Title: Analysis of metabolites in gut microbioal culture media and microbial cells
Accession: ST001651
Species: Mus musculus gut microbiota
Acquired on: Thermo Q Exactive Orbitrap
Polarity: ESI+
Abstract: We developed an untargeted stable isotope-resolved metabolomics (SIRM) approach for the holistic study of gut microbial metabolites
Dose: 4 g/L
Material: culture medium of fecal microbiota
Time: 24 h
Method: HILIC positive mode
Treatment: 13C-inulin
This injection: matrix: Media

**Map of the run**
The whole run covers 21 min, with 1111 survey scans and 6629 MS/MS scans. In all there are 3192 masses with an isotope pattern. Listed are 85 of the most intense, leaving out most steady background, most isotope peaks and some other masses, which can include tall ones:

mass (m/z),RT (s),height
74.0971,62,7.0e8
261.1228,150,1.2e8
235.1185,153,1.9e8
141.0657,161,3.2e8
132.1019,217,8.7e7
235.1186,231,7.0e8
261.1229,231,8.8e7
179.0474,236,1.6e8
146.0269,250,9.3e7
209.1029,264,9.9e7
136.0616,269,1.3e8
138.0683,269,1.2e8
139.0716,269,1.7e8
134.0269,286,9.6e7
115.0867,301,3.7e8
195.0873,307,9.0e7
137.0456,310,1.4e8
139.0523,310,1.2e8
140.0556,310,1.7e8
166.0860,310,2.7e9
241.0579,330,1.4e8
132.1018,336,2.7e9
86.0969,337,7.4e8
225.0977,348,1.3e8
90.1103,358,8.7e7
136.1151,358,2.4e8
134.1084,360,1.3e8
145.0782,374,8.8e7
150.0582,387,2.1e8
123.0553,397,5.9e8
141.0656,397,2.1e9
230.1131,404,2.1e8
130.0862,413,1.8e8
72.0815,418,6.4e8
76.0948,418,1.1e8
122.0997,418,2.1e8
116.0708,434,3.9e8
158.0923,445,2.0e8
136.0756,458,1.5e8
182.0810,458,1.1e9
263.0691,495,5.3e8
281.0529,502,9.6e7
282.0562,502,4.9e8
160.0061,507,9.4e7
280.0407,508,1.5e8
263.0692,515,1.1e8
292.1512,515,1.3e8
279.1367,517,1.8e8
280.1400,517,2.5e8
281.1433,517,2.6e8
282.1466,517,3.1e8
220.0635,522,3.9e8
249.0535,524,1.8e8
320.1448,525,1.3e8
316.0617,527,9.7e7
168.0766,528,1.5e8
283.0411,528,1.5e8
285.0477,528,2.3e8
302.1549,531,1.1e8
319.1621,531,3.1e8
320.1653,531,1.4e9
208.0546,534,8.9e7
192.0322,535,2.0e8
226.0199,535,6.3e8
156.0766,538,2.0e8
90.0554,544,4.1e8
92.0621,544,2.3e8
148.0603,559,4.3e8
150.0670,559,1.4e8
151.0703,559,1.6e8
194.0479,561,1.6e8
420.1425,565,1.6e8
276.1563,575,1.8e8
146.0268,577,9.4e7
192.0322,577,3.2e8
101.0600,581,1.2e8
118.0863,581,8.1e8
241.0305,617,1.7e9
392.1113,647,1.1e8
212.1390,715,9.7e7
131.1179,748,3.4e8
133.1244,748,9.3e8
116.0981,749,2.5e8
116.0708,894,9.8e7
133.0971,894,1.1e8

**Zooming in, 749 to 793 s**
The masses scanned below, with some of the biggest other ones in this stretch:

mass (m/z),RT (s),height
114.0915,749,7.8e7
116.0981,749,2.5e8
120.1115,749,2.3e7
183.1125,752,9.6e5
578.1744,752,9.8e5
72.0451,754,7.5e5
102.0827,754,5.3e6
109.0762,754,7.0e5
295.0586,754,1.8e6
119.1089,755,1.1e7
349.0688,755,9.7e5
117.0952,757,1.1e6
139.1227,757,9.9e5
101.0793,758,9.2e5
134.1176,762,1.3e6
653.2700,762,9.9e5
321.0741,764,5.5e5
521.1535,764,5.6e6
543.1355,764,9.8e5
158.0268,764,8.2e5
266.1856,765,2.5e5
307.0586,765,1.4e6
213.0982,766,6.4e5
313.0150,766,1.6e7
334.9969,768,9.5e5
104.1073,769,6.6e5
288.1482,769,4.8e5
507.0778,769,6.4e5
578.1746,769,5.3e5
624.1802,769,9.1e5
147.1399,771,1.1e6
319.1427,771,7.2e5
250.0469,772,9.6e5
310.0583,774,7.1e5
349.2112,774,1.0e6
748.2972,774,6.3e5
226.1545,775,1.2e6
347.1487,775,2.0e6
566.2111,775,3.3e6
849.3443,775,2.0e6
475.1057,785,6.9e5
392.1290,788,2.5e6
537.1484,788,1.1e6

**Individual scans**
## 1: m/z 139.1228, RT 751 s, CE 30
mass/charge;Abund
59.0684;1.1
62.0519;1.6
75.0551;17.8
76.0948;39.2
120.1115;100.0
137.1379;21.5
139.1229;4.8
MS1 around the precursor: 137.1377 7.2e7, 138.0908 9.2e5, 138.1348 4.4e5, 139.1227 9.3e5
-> Ion formula probably C8H15N2+. This ion alone may not settle the call. Much of the strong signal is not assigned to this ion.

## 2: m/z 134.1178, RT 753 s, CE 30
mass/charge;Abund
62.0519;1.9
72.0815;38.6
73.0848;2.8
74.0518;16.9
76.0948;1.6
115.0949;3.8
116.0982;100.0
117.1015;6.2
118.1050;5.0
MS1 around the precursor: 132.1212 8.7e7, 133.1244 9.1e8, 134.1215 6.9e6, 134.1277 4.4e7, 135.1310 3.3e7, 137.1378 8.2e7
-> C6H16NO2+; most likely C6H15NO2 as [M+H]+. No structure assigned. Much of the strong signal is not assigned to this ion. The spectrum may be mixed.

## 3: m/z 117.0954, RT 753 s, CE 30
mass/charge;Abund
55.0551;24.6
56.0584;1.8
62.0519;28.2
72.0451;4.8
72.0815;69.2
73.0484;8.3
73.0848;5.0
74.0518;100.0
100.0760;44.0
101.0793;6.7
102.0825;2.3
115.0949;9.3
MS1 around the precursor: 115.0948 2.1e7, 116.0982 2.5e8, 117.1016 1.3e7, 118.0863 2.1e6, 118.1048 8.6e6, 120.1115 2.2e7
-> No formula scored well. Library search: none. The spectrum may be mixed.

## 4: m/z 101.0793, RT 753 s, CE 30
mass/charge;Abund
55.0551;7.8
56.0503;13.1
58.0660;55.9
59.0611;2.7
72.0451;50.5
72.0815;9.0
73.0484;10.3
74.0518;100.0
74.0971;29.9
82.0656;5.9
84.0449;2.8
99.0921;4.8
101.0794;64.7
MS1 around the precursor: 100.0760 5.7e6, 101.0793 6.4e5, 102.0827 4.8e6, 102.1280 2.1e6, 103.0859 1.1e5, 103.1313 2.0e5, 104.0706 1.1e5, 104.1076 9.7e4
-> No formula scored well. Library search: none.

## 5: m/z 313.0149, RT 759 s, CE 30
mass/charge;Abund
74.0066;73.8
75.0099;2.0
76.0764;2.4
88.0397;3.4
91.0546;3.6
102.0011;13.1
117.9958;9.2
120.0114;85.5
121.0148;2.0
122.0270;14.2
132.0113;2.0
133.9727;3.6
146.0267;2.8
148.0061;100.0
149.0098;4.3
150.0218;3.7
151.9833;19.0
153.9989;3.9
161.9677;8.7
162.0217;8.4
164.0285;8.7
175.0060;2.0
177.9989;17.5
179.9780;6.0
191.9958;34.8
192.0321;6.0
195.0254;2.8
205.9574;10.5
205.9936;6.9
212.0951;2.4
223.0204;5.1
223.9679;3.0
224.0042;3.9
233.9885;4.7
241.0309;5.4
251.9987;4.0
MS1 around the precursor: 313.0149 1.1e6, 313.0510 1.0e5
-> C8H13N2O7S2+; most likely C8H12N2O7S2 as [M+H]+. No structure assigned.
Fragment ions: 74.0066 = C2H4NS+ | 102.0011 = C3H4NOS+ | 117.9958 = C3H4NO2S+ | 120.0114 = C3H6NO2S+ | 122.0270 = C3H8NO2S+ | 148.0061 = C4H6NO3S+ | 162.0217 = C5H8NO3S+ | 179.9780 = C4H6NO3S2+ | 191.9958 = C5H6NO5S+ | 192.0321 = C6H10NO4S+ | 205.9574 = C5H4NO4S2+ | 205.9936 = C6H8NO3S2+ | 223.0204 = C6H11N2O3S2+ (loss of C2H2O4) | 233.9885 = C7H8NO4S2+ (loss of CH5NO3) | 241.0309 = C6H13N2O4S2+ (loss of C2O3)
Ranked candidates for C8H12N2O7S2 [M+H]+: NC(CSSCC(NC(=O)C(=O)O)C(=O)O)C(=O)O 0.46 | NC(CSSCC(N)C(=O)OC(=O)O)C(=O)OC=O 0.05 | something else 0.49

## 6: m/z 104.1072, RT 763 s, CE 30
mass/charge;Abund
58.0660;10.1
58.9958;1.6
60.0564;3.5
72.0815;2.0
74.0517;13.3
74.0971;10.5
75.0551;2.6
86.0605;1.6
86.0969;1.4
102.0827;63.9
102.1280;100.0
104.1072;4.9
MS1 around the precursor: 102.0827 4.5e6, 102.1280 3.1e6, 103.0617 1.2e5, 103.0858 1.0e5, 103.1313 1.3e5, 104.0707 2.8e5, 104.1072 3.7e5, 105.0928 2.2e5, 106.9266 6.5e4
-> Ion formula probably C5H14NO+. This ion alone may not settle the call. Much of the strong signal is not assigned to this ion.

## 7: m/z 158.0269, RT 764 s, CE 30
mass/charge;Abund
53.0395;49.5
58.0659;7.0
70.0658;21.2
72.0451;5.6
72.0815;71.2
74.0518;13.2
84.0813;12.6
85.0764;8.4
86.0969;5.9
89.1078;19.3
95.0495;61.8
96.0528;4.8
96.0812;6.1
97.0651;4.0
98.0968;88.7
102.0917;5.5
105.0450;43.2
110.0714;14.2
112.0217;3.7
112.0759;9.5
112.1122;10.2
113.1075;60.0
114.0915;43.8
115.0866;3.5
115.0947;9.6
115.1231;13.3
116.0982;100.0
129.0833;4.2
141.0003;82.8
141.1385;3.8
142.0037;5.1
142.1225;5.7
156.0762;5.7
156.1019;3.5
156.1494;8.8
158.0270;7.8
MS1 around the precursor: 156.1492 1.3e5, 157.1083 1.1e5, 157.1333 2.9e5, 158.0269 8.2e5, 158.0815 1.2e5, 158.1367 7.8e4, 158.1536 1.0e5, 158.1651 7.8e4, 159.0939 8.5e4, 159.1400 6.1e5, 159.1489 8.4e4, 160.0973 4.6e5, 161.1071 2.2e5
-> Composition C6H8NO2S+; not identified further. Much of the strong signal is not assigned to this ion.

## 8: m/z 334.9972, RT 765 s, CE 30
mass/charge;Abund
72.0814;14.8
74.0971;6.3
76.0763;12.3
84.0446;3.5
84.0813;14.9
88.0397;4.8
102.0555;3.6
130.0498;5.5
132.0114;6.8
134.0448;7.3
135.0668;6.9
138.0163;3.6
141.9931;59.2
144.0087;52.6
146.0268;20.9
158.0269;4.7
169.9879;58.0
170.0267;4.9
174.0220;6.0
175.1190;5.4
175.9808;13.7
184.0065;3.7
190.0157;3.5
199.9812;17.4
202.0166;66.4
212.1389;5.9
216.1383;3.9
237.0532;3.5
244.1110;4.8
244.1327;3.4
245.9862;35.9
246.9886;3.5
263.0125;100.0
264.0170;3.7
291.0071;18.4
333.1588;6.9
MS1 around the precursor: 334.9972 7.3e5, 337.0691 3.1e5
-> Elutes with scan 5, and together they fit one molecule, C8H12N2O7S2, as [M+H]+ there and [M+Na]+ here. The ion is then C8H12N2NaO7S2+.
Fragment ions: 72.0814 = C4H10N+ | 76.0763 = C3H10NO+ | 84.0813 = C5H10N+ | 88.0397 = C3H6NO2+ | 130.0498 = C5H8NO3+ | 132.0114 = C4H6NO2S+ | 134.0448 = C4H8NO4+ | 141.9931 = C3H5NNaO2S+ | 146.0268 = C5H8NO2S+ | 158.0269 = C6H8NO2S+ | 169.9879 = C4H5NNaO3S+ | 170.0267 = C7H8NO2S+ | 174.0220 = C6H8NO3S+ | 202.0166 = C7H8NO4S+ | 245.9862 = C6H9NNaO4S2+ (loss of C2H3NO3) | 263.0125 = C6H12N2NaO4S2+ (loss of C2O3) | 291.0071 = C7H12N2NaO5S2+ (loss of CO2)

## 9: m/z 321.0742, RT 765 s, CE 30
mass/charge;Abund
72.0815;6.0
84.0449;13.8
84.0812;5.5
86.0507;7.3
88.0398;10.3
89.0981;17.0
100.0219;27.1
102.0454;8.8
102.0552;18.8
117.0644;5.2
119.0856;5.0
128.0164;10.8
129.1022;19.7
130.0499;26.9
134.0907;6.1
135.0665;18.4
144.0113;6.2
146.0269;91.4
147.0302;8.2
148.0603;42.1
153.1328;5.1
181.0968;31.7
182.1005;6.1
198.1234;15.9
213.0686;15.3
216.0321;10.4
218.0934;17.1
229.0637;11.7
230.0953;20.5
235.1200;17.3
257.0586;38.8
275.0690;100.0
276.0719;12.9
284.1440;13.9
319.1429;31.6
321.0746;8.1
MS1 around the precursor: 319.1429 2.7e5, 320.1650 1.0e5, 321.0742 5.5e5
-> Ion formula probably C11H17N2O7S+.
Fragment ions: 72.0815 = C4H10N+ | 84.0449 = C4H6NO+ | 84.0812 = C5H10N+ | 88.0398 = C3H6NO2+ | 100.0219 = C4H6NS+ | 102.0552 = C4H8NO2+ | 119.0856 = C9H11+ | 128.0164 = C5H6NOS+ | 129.1022 = C6H13N2O+ | 130.0499 = C5H8NO3+ | 144.0113 = C5H6NO2S+ | 146.0269 = C5H8NO2S+ | 148.0603 = C5H10NO4+ | 181.0968 = C9H13N2O2+ | 213.0686 = C9H13N2O2S+ | 216.0321 = C8H10NO4S+ | 229.0637 = C9H13N2O3S+ (loss of C2H4O4) | 257.0586 = C10H13N2O4S+ (loss of CH2O2 + H2O) | 275.0690 = C10H15N2O5S+ (loss of CH2O2) | 321.0746 = precursor

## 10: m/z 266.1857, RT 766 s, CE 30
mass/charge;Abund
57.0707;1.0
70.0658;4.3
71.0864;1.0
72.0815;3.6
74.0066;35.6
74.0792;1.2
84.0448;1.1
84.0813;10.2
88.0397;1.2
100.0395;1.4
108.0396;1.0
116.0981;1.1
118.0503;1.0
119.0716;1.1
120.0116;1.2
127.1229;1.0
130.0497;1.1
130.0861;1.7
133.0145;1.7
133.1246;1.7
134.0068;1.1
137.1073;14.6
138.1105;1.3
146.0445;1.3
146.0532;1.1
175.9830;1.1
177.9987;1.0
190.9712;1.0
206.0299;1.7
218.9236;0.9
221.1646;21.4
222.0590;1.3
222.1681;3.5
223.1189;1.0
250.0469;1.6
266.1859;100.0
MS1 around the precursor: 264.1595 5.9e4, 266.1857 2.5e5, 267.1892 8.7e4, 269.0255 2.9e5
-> Neutral losses: CH3NO to 221.1646. By mass alone: 137.1073 C8H13N2+, 84.0813 C5H10N+, 72.0815 C4H10N+, 70.0658 C4H8N+. No formula scored well. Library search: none.

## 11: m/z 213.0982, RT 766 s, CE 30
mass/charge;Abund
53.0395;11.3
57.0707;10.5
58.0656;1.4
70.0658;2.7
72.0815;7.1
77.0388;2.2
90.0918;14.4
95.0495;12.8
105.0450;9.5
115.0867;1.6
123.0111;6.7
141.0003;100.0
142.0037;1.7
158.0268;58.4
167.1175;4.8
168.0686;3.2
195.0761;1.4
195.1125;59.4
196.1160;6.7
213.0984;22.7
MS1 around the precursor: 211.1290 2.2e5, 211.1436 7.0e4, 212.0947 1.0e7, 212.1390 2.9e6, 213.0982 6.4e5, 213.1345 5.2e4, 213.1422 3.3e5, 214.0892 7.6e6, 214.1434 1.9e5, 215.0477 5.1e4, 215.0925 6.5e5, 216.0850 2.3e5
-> Ion formula probably C7H18NO4S+. What was isolated is the M+1 isotope of that ion.

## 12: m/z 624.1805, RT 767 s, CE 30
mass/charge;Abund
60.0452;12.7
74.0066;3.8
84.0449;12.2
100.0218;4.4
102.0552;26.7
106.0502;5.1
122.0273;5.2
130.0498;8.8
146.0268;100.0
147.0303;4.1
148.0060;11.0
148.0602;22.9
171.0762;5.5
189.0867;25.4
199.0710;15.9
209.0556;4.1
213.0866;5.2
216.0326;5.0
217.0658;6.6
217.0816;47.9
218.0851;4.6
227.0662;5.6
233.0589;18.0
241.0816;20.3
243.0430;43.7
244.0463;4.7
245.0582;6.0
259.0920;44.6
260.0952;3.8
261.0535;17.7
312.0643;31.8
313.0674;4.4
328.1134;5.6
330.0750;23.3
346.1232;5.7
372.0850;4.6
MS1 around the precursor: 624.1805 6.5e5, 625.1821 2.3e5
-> By mass alone: 171.0762 C7H11N2O3+, 130.0498 C5H8NO3+, 106.0502 C3H8NO3+, 102.0552 C4H8NO2+, 84.0449 C4H6NO+. No formula scored well. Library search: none.

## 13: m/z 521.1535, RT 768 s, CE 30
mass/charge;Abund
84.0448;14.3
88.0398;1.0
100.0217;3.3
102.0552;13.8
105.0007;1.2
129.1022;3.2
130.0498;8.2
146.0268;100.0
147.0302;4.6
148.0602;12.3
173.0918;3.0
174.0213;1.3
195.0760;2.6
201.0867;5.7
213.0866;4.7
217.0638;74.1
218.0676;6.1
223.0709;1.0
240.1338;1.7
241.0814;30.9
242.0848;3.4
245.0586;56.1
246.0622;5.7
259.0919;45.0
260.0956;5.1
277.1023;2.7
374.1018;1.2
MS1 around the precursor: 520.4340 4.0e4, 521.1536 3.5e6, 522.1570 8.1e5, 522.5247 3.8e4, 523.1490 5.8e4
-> By mass alone: 130.0498 C5H8NO3+, 102.0552 C4H8NO2+, 84.0448 C4H6NO+. No formula scored well. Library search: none.

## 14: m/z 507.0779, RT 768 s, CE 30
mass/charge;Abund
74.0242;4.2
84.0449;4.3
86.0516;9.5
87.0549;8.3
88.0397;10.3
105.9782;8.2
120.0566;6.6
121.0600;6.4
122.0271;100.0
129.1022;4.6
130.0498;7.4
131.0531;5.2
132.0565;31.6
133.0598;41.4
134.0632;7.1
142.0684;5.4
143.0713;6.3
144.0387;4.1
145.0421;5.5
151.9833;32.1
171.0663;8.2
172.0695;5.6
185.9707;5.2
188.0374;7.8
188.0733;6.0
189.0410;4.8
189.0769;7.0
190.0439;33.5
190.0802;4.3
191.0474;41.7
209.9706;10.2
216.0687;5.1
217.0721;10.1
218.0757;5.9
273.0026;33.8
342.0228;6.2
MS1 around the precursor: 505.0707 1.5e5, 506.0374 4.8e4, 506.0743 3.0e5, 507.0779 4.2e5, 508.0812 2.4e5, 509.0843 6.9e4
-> By mass alone: 130.0498 C5H8NO3+, 88.0397 C3H6NO2+, 87.0549 C3H7N2O+. No formula scored well. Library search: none.

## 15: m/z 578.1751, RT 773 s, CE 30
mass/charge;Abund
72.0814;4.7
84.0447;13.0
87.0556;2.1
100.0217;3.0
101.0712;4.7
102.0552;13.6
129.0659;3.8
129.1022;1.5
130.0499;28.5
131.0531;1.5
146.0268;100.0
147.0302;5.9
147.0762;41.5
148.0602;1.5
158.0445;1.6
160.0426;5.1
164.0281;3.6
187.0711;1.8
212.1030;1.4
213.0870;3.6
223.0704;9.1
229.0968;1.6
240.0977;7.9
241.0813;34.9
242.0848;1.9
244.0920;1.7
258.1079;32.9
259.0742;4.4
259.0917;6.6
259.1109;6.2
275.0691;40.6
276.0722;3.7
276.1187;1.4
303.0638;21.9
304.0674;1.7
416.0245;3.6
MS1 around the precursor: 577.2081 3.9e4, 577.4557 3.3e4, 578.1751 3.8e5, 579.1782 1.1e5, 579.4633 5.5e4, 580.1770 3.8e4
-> By mass alone: 147.0762 C5H11N2O3+, 130.0499 C5H8NO3+, 102.0552 C4H8NO2+, 84.0447 C4H6NO+. No formula scored well. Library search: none.

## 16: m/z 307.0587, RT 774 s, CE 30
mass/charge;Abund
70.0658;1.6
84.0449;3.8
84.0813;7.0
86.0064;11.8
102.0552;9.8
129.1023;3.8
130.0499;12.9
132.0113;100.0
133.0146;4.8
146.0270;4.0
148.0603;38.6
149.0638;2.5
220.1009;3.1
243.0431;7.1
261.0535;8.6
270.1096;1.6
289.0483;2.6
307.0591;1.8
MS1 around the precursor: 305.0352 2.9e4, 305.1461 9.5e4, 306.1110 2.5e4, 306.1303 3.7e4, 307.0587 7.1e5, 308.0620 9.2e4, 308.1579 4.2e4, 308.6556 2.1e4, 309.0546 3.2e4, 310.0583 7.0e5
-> C10H15N2O7S+; most likely C10H14N2O7S as [M+H]+. No structure assigned.
Fragment ions: 84.0813 = C5H10N+ | 86.0064 = C3H4NS+ | 102.0552 = C4H8NO2+ | 130.0499 = C5H8NO3+ | 132.0113 = C4H6NO2S+ | 148.0603 = C5H10NO4+ | 243.0431 = C9H11N2O4S+ (loss of CH2O2 + H2O) | 261.0535 = C9H13N2O5S+ (loss of CH2O2) | 307.0591 = precursor
Ranked candidates for C10H14N2O7S [M+H]+: O=C(O)CCC(NC(=O)C1CSC(C(=O)O)N1)C(=O)O (in silico) 0.16 | O=C(O)CCC(NC(=O)C1NC(C(=O)O)CS1)C(=O)O (in silico) 0.06 | something else 0.78

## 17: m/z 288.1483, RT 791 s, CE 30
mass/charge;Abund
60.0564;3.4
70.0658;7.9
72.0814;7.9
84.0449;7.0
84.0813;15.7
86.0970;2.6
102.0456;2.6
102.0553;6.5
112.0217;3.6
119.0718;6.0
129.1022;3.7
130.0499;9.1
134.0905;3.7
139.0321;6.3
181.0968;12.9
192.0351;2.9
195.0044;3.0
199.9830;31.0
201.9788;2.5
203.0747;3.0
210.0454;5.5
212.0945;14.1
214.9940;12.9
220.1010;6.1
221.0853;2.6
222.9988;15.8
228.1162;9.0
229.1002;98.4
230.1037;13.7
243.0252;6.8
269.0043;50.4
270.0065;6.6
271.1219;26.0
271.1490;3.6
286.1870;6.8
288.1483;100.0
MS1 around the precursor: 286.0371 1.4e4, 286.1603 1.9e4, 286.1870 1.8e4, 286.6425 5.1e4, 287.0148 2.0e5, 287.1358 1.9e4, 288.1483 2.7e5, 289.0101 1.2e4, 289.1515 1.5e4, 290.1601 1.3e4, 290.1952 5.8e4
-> C11H22N5O2S+; most likely C11H21N5O2S as [M+H]+. No structure assigned. A better scan would help confirm this.
Fragment ions: 70.0658 = C4H8N+ | 72.0814 = C4H10N+ | 84.0449 = C4H6NO+ | 84.0813 = C5H10N+ | 102.0553 = C4H8NO2+ | 139.0321 = C6H7N2S+ | 181.0968 = C9H13N2O2+ | 228.1162 = C10H18N3OS+ (loss of CH4N2O) | 229.1002 = C10H17N2O2S+ (loss of CH5N3) | 271.1219 = C11H19N4O2S+ (loss of NH3) | 288.1483 = precursor
Ranked candidates for C11H21N5O2S [M+H]+: CSCCC1NC(=O)C(CCCNC(=N)N)NC1=O (in silico) 0.15 | something else 0.85

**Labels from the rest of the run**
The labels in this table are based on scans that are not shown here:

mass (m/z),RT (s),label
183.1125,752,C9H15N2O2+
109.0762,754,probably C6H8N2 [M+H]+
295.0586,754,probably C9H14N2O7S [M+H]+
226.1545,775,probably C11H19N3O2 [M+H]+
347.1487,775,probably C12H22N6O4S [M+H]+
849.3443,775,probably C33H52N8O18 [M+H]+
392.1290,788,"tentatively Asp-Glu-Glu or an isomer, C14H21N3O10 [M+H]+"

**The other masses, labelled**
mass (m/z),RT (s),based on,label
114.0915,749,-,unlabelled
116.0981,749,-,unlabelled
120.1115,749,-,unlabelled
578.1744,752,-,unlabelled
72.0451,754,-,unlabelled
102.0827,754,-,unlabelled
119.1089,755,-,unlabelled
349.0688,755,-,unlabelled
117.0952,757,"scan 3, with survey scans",probably an isotope peak of 116.0981
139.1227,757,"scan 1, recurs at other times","tentatively C8H15N2+ (the spectrum may be mixed) (perhaps background, or a peak's tail)"
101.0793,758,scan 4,unlabelled
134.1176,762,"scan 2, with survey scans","probably an isotope peak of 132.1212, and not the ion that its scan alone suggests"
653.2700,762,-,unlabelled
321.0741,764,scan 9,tentatively C11H17N2O7S+
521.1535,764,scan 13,unlabelled
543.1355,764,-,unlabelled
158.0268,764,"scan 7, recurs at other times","probably C6H8NO2S+ (the spectrum may be mixed) (perhaps background, or a peak's tail)"
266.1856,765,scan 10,unlabelled
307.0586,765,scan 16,probably C10H14N2O7S [M+H]+
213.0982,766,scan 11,perhaps an isotope peak of C7H18NO4S+
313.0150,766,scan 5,probably C8H12N2O7S2 [M+H]+
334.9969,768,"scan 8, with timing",probably [M+Na]+ of the molecule that gives 313.0150 (C8H12N2O7S2)
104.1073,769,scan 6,tentatively C5H14NO+ (the spectrum may be mixed)
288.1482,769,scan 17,probably C11H21N5O2S [M+H]+
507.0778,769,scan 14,unlabelled
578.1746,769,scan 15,unlabelled
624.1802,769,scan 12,unlabelled
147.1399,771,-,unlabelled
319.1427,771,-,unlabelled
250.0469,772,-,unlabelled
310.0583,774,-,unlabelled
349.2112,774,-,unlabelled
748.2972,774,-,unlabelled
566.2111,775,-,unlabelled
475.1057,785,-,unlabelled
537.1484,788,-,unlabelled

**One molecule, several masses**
- At 766 s, 2 masses probably come from one molecule, C8H12N2O7S2: 313.0150 [M+H]+ and 334.9969 [M+Na]+.